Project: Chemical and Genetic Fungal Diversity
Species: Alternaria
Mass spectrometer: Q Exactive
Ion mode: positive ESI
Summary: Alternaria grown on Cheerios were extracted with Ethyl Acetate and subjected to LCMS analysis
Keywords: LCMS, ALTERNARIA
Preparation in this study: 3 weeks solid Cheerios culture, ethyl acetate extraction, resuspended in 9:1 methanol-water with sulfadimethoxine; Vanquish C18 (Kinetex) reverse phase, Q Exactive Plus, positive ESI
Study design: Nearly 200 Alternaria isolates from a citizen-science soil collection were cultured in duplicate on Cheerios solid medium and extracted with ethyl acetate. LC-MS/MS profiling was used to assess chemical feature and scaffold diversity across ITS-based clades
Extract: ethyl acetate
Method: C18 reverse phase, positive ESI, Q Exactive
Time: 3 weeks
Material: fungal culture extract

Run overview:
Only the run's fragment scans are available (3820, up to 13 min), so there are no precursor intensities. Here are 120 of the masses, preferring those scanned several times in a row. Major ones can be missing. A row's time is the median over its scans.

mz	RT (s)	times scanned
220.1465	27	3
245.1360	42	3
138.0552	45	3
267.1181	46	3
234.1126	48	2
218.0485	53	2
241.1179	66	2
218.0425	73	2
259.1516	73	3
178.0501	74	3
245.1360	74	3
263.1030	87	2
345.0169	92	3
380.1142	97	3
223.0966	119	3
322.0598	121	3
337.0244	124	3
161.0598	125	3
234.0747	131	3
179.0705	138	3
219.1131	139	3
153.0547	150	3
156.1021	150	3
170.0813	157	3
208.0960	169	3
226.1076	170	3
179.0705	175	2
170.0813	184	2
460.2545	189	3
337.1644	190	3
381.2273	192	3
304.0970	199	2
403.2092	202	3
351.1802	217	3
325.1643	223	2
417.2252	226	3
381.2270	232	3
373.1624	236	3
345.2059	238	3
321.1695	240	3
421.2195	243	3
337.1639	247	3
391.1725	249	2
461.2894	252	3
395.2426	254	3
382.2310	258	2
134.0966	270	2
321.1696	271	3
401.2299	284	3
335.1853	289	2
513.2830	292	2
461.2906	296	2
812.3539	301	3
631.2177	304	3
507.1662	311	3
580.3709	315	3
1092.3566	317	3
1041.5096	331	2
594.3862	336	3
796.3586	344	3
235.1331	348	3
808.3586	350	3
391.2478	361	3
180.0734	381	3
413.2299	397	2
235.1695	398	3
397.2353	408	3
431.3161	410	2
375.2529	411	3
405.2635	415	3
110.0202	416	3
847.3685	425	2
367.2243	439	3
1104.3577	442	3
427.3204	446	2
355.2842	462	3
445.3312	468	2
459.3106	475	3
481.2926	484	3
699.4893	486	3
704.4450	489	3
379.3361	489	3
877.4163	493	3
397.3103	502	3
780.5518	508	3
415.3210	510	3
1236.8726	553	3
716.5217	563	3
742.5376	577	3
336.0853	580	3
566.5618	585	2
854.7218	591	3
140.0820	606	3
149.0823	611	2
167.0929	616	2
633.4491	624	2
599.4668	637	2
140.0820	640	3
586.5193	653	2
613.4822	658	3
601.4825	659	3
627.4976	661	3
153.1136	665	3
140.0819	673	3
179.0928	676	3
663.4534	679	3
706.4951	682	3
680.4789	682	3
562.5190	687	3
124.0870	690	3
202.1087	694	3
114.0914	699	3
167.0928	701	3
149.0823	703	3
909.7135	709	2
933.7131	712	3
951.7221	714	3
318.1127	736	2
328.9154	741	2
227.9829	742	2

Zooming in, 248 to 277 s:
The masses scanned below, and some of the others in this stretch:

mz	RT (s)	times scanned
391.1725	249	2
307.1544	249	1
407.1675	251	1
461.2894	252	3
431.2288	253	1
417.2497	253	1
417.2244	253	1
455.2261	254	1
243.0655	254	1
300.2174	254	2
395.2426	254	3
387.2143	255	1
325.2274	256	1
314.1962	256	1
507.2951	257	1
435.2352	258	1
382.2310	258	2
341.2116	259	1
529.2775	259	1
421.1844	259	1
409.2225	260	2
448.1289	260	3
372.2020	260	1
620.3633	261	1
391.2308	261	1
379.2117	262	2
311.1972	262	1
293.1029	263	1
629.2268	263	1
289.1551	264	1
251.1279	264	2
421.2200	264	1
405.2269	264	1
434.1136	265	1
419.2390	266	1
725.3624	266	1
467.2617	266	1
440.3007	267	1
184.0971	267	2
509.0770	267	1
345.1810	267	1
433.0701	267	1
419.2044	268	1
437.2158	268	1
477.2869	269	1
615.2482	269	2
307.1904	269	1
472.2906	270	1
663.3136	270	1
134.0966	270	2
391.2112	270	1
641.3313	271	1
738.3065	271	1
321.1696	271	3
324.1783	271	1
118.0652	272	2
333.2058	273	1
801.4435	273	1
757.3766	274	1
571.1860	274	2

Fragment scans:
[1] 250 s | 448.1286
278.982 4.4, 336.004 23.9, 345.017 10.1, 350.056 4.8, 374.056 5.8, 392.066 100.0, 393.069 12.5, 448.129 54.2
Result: Likely metal adduct ion. (p = 0.50)

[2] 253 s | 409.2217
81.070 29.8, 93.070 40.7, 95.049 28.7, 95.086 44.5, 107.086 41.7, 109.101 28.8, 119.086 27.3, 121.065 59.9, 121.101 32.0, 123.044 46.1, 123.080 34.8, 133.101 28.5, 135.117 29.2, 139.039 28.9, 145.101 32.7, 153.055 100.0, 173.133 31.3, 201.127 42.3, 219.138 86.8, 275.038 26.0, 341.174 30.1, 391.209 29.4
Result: C22H33O7+; most likely C22H32O7 as [M+H]+. No structure assigned. (p = 0.95).
Annotated peaks: 81.070 = C6H9+ | 93.070 = C7H9+ | 95.049 = C6H7O+ | 95.086 = C7H11+ | 107.086 = C8H11+ | 109.101 = C8H13+ | 119.086 = C9H11+ | 121.065 = C8H9O+ | 121.101 = C9H13+ | 123.044 = C7H7O2+ | 123.080 = C8H11O+ | 133.101 = C10H13+ | 135.117 = C10H15+ | 139.039 = C7H7O3+ | 145.101 = C11H13+ | 153.055 = C8H9O3+ | 173.133 = C13H17+ | 201.127 = C14H17O+ | 219.138 = C14H19O2+ (loss of C8H14O5) | 341.174 = C21H25O4+

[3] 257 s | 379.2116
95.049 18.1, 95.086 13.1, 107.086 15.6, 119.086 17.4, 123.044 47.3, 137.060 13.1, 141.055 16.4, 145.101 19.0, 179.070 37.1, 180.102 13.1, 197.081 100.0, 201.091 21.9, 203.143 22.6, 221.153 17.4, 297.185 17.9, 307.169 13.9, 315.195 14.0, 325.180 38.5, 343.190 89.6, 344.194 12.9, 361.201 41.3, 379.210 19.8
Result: C21H31O6+; most likely C21H30O6 as [M+H]+. No structure assigned. (p = 0.95).
Annotated peaks: 95.049 = C6H7O+ | 95.086 = C7H11+ | 107.086 = C8H11+ | 119.086 = C9H11+ | 123.044 = C7H7O2+ | 137.060 = C8H9O2+ | 141.055 = C7H9O3+ | 145.101 = C11H13+ | 179.070 = C10H11O3+ | 197.081 = C10H13O4+ (loss of C11H18O2) | 201.091 = C13H13O2+ (loss of C8H18O4) | 203.143 = C14H19O+ (loss of C7H12O5) | 221.153 = C14H21O2+ (loss of C7H10O4) | 297.185 = C20H25O2+ | 307.169 = C21H23O2+ | 315.195 = C20H27O3+ (loss of CH2O2 + H2O) | 325.180 = C21H25O3+ (loss of 3 H2O) | 343.190 = C21H27O4+ (loss of 2 H2O) | 361.201 = C21H29O5+ (loss of H2O) | 379.210 = C21H31O6+ (precursor)

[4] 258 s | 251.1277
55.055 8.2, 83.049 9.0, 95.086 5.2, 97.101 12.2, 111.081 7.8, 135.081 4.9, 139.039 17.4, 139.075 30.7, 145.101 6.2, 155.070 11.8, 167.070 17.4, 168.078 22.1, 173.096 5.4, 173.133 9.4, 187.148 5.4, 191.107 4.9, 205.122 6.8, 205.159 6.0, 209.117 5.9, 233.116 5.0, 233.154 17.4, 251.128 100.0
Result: C14H19O4+; most likely C14H18O4 as [M+H]+. No structure assigned. (p = 0.94).
Annotated peaks: 55.055 = C4H7+ (loss of C10H12O4) | 83.049 = C5H7O+ (loss of C9H12O3) | 95.086 = C7H11+ (loss of C7H8O4) | 97.101 = C7H13+ (loss of C7H6O4) | 111.081 = C7H11O+ (loss of C7H8O3) | 135.081 = C9H11O+ (loss of C5H8O3) | 139.039 = C7H7O3+ (loss of C7H12O) | 139.075 = C8H11O2+ (loss of C6H8O2) | 145.101 = C11H13+ (loss of C3H6O4) | 155.070 = C8H11O3+ (loss of C6H8O) | 167.070 = C9H11O3+ (loss of C5H8O) | 168.078 = C9H12O3+• | 173.096 = C12H13O+ (loss of C2H6O3) | 173.133 = C13H17+ (loss of CH2O4) | 191.107 = C12H15O2+ (loss of C2H4O2) | 205.122 = C13H17O2+ (loss of CH2O2) | 209.117 = C12H17O3+ (loss of C2H2O) | 233.116 = C14H17O3+ (loss of H2O) | 251.128 = C14H19O4+ (precursor)

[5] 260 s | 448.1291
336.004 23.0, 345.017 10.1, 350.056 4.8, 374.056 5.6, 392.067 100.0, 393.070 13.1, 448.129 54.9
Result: Likely metal adduct ion. (p = 0.50)

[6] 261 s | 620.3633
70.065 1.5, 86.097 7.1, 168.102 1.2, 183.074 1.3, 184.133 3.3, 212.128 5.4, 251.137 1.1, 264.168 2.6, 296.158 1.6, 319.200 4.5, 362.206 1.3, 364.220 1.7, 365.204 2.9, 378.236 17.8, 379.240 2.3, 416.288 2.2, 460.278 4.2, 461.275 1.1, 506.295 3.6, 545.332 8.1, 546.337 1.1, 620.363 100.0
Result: C29H51N5NaO8+; most likely C29H51N5O8 as [M+Na]+. No structure assigned. (p = 0.94). Likely class: Carboxylic acids and derivatives.
Annotated peaks: 70.065 = C4H8N+ | 86.097 = C5H12N+ | 168.102 = C9H14NO2+ | 183.074 = C6H12N2NaO3+ | 184.133 = C10H18NO2+ | 212.128 = C11H18NO3+ | 251.137 = C11H20N2NaO3+ | 264.168 = C12H23N3NaO2+ | 296.158 = C12H23N3NaO4+ | 319.200 = C16H28N2NaO3+ | 362.206 = C17H29N3NaO4+ | 506.295 = C23H41N5NaO6+ (loss of C6H10O2) | 545.332 = C27H46N4NaO6+ (loss of C2H5NO2) | 620.363 = C29H51N5NaO8+ (precursor)

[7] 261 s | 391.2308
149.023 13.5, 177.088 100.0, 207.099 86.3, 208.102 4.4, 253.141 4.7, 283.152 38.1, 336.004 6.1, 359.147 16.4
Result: C15H30N6O6, seen as [M+H]+; assigned to Hexa(methoxymethyl)melamine, COCN(COC)c1nc(N(COC)COC)nc(N(COC)COC)n1. (p = 0.91). Likely class: Organonitrogen compounds.
Annotated peaks: 149.023 = C8H5O3+ | 177.088 = C7H9N6+ | 207.099 = C8H11N6O+
Ranked candidates for C15H30N6O6 [M+H]+: 91% Hexa(methoxymethyl)melamine, COCN(COC)c1nc(N(COC)COC)nc(N(COC)COC)n1 | 9% none of these

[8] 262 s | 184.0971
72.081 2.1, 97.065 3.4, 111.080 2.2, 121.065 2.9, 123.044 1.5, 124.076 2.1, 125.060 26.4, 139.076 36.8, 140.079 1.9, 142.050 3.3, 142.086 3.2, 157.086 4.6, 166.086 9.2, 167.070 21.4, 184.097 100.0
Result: C9H14NO3+; most likely C9H13NO3 as [M+H]+. No structure assigned. (p = 0.93).
Annotated peaks: 72.081 = C4H10N+ (loss of C5H4O3) | 97.065 = C6H9O+ (loss of C3H5NO2) | 111.080 = C7H11O+ (loss of C2H3NO2) | 121.065 = C8H9O+ (loss of CH5NO2) | 123.044 = C7H7O2+ (loss of C2H7NO) | 124.076 = C7H10NO+ (loss of C2H4O2) | 125.060 = C7H9O2+ (loss of C2H5NO) | 139.076 = C8H11O2+ (loss of CH3NO) | 142.050 = C6H8NO3+ (loss of C3H6) | 142.086 = C7H12NO2+ (loss of C2H2O) | 157.086 = C8H13O3+ (loss of HCN) | 166.086 = C9H12NO2+ (loss of H2O) | 167.070 = C9H11O3+ (loss of NH3) | 184.097 = C9H14NO3+ (precursor)
Ranked candidates for C9H13NO3 [M+H]+: 15% 3-Aipta, CC(=O)C1=C(O)C(C(C)C)NC1=O | 85% none of these

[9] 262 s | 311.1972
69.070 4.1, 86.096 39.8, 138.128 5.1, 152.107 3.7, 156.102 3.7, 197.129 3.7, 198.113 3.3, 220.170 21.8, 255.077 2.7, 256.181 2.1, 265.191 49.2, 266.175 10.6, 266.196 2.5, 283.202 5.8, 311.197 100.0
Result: Level 4: C16H27N2O4+.
Annotated peaks: 69.070 = C5H9+ | 86.096 = C5H12N+ | 138.128 = C9H16N+ (loss of C7H11NO4) | 152.107 = C9H14NO+ (loss of C7H13NO3) | 156.102 = C8H14NO2+ (loss of C8H13NO2) | 197.129 = C10H17N2O2+ (loss of C6H10O2) | 198.113 = C10H16NO3+ (loss of C6H11NO) | 220.170 = C14H22NO+ (loss of C2H5NO3) | 265.191 = C15H25N2O2+ (loss of CH2O2) | 266.175 = C15H24NO3+ (loss of CH3NO) | 283.202 = C15H27N2O3+ (loss of CO) | 311.197 = C16H27N2O4+ (precursor)

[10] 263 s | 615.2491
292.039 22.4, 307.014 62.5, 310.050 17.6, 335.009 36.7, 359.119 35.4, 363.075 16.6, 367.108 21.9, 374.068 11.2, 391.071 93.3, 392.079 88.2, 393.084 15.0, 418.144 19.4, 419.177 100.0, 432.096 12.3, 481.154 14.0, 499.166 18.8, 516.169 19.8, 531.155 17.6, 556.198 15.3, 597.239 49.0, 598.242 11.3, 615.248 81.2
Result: Mass differences fit H2O to 597.239. Tentative formulas, best first: C36H37F2N2O3S+, score 0.58; C38H35N2O6+, score 0.39. Top candidate: [M+H]+ of C36H36F2N2O3S. Assuming C36H37F2N2O3S+: peaks explained: 597.239 C36H35F2N2O2S+, 531.155 C30H25F2N2O3S+, 481.154 C30H23F2N2S+, 391.071 C22H13F2N2OS+, 363.075 C21H13F2N2S+.

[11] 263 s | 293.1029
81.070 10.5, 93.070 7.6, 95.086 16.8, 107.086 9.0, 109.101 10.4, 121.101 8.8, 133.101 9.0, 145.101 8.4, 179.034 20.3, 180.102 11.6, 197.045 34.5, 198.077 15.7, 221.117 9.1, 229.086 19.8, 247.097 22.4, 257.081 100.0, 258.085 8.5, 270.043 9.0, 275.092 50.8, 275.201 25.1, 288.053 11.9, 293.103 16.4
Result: C15H17O6+; most likely C15H16O6 as [M+H]+. No structure assigned. (p = 0.93).
Annotated peaks: 81.070 = C6H9+ | 93.070 = C7H9+ | 95.086 = C7H11+ (loss of C8H6O6) | 107.086 = C8H11+ (loss of C7H6O6) | 109.101 = C8H13+ (loss of C7H4O6) | 121.101 = C9H13+ (loss of C6H4O6) | 133.101 = C10H13+ (loss of C5H4O6) | 145.101 = C11H13+ (loss of C4H4O6) | 179.034 = C9H7O4+ (loss of C6H10O2) | 197.045 = C9H9O5+ (loss of C6H8O) | 221.117 = C13H17O3+ (loss of C2O3) | 229.086 = C14H13O3+ (loss of CH2O2 + H2O) | 247.097 = C14H15O4+ (loss of CH2O2) | 257.081 = C15H13O4+ (loss of 2 H2O) | 275.092 = C15H15O5+ (loss of H2O) | 293.103 = C15H17O6+ (precursor)
Ranked candidates for C15H16O6 [M+H]+: 13% Altenuene, COc1cc(O)c2c(c1)C1=CC(O)C(O)CC1(C)OC2=O | 87% none of these

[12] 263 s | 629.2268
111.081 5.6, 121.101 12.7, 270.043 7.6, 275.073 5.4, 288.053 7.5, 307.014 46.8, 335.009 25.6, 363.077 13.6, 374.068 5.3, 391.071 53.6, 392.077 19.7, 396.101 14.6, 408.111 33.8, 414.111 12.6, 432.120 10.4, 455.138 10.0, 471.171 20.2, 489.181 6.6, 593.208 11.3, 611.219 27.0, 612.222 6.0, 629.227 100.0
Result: Small ions: 121.101 C9H13+, 111.081 C7H11O+. Tentative formulas, best first: C38H33N2O7+, score 0.16.

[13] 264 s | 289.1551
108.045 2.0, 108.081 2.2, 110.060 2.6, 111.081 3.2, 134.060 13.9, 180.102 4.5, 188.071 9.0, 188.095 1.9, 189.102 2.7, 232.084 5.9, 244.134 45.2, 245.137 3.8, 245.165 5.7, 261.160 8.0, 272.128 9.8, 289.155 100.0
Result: C16H21N2O3+; most likely C16H20N2O3 as [M+H]+. No structure assigned. (p = 0.86).
Annotated peaks: 108.045 = C6H6NO+ (loss of C10H15NO2) | 108.081 = C7H10N+ (loss of C9H11NO3) | 110.060 = C6H8NO+ (loss of C10H13NO2) | 111.081 = C7H11O+ (loss of C9H10N2O2) | 134.060 = C8H8NO+ (loss of C8H13NO2) | 180.102 = C10H14NO2+ (loss of C6H7NO) | 188.071 = C11H10NO2+ (loss of C5H11NO) | 189.102 = C11H13N2O+ (loss of C5H8O2) | 232.084 = C12H12N2O3+• | 244.134 = C15H18NO2+ (loss of CH3NO) | 245.165 = C15H21N2O+ (loss of CO2) | 261.160 = C15H21N2O2+ (loss of CO) | 272.128 = C16H18NO3+ (loss of NH3) | 289.155 = C16H21N2O3+ (precursor)

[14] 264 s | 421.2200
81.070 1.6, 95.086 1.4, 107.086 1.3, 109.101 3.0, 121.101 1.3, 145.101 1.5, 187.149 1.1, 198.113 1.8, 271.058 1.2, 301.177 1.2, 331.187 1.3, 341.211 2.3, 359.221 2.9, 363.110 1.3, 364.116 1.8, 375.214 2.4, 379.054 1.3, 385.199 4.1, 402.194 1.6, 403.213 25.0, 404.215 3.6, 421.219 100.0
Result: C21H34NaO7+; most likely C21H34O7 as [M+Na]+. No structure assigned.

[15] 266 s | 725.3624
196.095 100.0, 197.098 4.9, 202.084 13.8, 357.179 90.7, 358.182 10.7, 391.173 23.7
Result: Best ion formula, uncertain: C33H57O17+. Another ion of the same compound would help confirm this.

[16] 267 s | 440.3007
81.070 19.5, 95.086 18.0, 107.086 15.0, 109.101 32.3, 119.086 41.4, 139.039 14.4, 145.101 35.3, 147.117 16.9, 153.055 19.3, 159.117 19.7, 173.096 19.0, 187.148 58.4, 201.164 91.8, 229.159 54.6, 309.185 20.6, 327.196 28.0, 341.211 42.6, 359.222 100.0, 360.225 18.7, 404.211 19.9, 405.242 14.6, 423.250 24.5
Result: C24H42NO6+; most likely C24H38O6 as [M+NH4]+. No structure assigned. (p = 0.91).
Annotated peaks: 81.070 = C6H9+ | 95.086 = C7H11+ | 107.086 = C8H11+ | 109.101 = C8H13+ | 119.086 = C9H11+ | 139.039 = C7H7O3+ | 145.101 = C11H13+ | 147.117 = C11H15+ | 153.055 = C8H9O3+ | 159.117 = C12H15+ | 173.096 = C12H13O+ | 187.148 = C14H19+ | 201.164 = C15H21+ | 229.159 = C16H21O+ | 309.185 = C21H25O2+ | 327.196 = C21H27O3+ | 341.211 = C22H29O3+ | 359.222 = C22H31O4+

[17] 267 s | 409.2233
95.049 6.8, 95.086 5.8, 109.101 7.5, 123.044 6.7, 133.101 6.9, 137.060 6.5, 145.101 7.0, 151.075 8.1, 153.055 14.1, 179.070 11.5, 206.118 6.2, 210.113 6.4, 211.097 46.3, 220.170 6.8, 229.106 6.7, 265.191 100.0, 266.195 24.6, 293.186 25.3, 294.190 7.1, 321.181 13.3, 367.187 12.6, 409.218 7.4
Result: Best ion formula, uncertain: C22H33O7+. A better scan would help confirm this. Some main peaks are unassigned, so the spectrum may be mixed.

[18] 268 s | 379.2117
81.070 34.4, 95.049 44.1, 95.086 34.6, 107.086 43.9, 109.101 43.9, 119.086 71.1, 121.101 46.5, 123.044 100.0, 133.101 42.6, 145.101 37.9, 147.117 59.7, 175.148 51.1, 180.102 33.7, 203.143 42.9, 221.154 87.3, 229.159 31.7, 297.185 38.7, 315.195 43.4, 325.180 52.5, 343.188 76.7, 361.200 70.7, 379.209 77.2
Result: Mass differences fit H2O to 361.200, 3 H2O to 325.180, CH2O2 + H2O to 315.195. Small ions: 147.117 C11H15+, 145.101 C11H13+, 133.101 C10H13+, 123.044 C7H7O2+, 121.101 C9H13+, 119.086 C9H11+, 109.101 C8H13+, 107.086 C8H11+, 95.086 C7H11+, 95.049 C6H7O+, 81.070 C6H9+.

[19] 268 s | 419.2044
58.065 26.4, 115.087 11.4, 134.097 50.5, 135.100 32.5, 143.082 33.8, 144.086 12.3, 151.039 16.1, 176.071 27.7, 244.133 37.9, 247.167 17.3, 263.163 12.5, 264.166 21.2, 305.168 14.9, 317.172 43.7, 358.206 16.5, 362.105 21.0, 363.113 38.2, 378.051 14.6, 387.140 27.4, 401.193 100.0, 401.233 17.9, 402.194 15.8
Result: Composition C21H32NaO7+; not identified further. A better scan would help confirm this.

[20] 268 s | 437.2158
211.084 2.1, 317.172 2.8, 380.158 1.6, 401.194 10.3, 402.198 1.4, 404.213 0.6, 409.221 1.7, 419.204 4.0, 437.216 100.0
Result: Likely Tentoxin, CC(C)CC1NC(=O)C(C)N(C)C(=O)CNC(=O)C(=Cc2ccccc2)N(C)C1=O or a close isomer (C22H30N4O4, [M+Na]+). A better scan would help confirm this. (p = 0.75).
Annotated peaks: 211.084 = C11H12N2NaO+ | 317.172 = C17H26NaO4+ (loss of C5H4N4) | 380.158 = C19H23N3NaO4+ (loss of C3H7N) | 409.221 = C21H30N4NaO3+ (loss of CO) | 419.204 = C22H28N4NaO3+ (loss of H2O) | 437.216 = C22H30N4NaO4+ (precursor)

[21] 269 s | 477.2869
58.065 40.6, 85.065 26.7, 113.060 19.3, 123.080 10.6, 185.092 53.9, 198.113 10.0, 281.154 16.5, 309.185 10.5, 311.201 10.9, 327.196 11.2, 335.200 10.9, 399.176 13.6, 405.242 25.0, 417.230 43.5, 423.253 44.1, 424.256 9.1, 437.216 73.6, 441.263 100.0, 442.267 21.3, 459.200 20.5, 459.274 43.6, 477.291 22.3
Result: Best ion formula, uncertain: C27H41O7+. A better scan would help confirm this.

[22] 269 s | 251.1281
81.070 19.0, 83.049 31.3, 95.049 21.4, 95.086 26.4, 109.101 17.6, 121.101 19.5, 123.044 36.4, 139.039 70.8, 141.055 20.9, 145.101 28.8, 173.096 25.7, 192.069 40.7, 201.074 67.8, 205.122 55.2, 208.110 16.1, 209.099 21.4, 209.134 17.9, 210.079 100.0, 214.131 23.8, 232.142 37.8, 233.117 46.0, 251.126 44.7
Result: Composition C14H19O4+; not identified further. (p = 0.95).
Annotated peaks: 81.070 = C6H9+ (loss of C8H10O4) | 83.049 = C5H7O+ (loss of C9H12O3) | 95.049 = C6H7O+ (loss of C8H12O3) | 95.086 = C7H11+ (loss of C7H8O4) | 109.101 = C8H13+ (loss of C6H6O4) | 121.101 = C9H13+ (loss of C5H6O4) | 123.044 = C7H7O2+ (loss of C7H12O2) | 139.039 = C7H7O3+ (loss of C7H12O) | 141.055 = C7H9O3+ (loss of C7H10O) | 145.101 = C11H13+ (loss of C3H6O4) | 173.096 = C12H13O+ (loss of C2H6O3) | 205.122 = C13H17O2+ (loss of CH2O2) | 208.110 = C12H16O3+• | 233.117 = C14H17O3+ (loss of H2O) | 251.126 = C14H19O4+ (precursor)

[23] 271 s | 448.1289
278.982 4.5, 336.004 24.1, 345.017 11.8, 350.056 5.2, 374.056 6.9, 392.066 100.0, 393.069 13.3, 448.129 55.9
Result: Likely metal adduct ion. (p = 0.50)

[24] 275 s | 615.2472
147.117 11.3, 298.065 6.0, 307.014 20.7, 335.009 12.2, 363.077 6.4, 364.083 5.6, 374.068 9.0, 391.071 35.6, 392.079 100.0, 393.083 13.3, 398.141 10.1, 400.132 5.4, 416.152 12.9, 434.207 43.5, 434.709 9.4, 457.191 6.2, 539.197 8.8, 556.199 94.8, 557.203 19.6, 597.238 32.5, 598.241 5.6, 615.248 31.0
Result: Mass differences fit H2O to 597.238. Small ions: 147.117 C11H15+. Tentative formulas, best first: C36H34F3N2O4+, score 0.37; C30H36FN4O9+, score 0.37; C36H36N2NaO6+, score 0.17.

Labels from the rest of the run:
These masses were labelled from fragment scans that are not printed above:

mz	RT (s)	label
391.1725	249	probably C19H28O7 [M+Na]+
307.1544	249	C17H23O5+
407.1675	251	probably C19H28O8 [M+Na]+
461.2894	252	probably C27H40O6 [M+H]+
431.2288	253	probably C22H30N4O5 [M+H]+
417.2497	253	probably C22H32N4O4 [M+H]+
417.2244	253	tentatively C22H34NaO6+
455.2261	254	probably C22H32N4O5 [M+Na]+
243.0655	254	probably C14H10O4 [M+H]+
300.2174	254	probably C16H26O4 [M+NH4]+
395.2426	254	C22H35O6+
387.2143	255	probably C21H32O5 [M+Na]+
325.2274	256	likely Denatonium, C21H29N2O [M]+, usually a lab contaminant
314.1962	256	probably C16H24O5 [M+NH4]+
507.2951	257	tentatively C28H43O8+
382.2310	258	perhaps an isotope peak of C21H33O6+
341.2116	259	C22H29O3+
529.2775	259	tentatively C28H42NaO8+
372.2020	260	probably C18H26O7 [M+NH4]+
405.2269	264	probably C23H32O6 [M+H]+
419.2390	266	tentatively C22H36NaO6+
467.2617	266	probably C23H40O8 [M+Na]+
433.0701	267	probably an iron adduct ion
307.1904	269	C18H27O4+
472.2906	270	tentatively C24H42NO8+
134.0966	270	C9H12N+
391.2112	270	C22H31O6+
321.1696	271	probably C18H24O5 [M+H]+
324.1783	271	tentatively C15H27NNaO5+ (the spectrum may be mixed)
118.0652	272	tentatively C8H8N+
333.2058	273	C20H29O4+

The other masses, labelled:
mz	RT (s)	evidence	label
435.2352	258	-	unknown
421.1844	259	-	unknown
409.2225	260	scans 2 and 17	probably C22H32O7 [M+H]+
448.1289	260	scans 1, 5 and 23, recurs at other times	probably a metal adduct ion (perhaps background, or a peak's tail)
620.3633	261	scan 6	probably C29H51N5O8 [M+Na]+
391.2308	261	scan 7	Hexa(methoxymethyl)melamine, C15H30N6O6 [M+H]+, usually a lab contaminant
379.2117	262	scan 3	probably C21H30O6 [M+H]+
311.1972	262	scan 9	C16H27N2O4+
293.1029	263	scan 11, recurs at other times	probably C15H16O6 [M+H]+ (perhaps background, or a peak's tail)
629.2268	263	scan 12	unknown
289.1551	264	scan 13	probably C16H20N2O3 [M+H]+
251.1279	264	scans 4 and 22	probably C14H18O4 [M+H]+
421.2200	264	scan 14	probably C21H34O7 [M+Na]+
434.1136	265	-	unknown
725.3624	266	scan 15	tentatively C33H57O17+
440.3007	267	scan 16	probably C24H38O6 [M+NH4]+
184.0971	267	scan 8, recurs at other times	probably C9H13NO3 [M+H]+ (perhaps background, or a peak's tail)
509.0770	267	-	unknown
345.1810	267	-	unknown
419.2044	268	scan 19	probably C21H32NaO7+
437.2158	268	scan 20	likely Tentoxin or an isomer, C22H30N4O4 [M+Na]+
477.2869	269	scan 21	tentatively C27H41O7+
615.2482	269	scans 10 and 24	unknown
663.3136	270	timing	probably [2M+Na]+ of the molecule that gives 321.1696 (C18H24O5)
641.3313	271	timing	probably [2M+H]+ of the molecule that gives 321.1696 (C18H24O5)
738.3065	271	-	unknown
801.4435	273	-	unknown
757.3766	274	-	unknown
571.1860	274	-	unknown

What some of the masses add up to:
- At 271 s, 3 masses probably come from one molecule, C18H24O5: 321.1696 [M+H]+, 641.3313 [2M+H]+ and 663.3136 [2M+Na]+.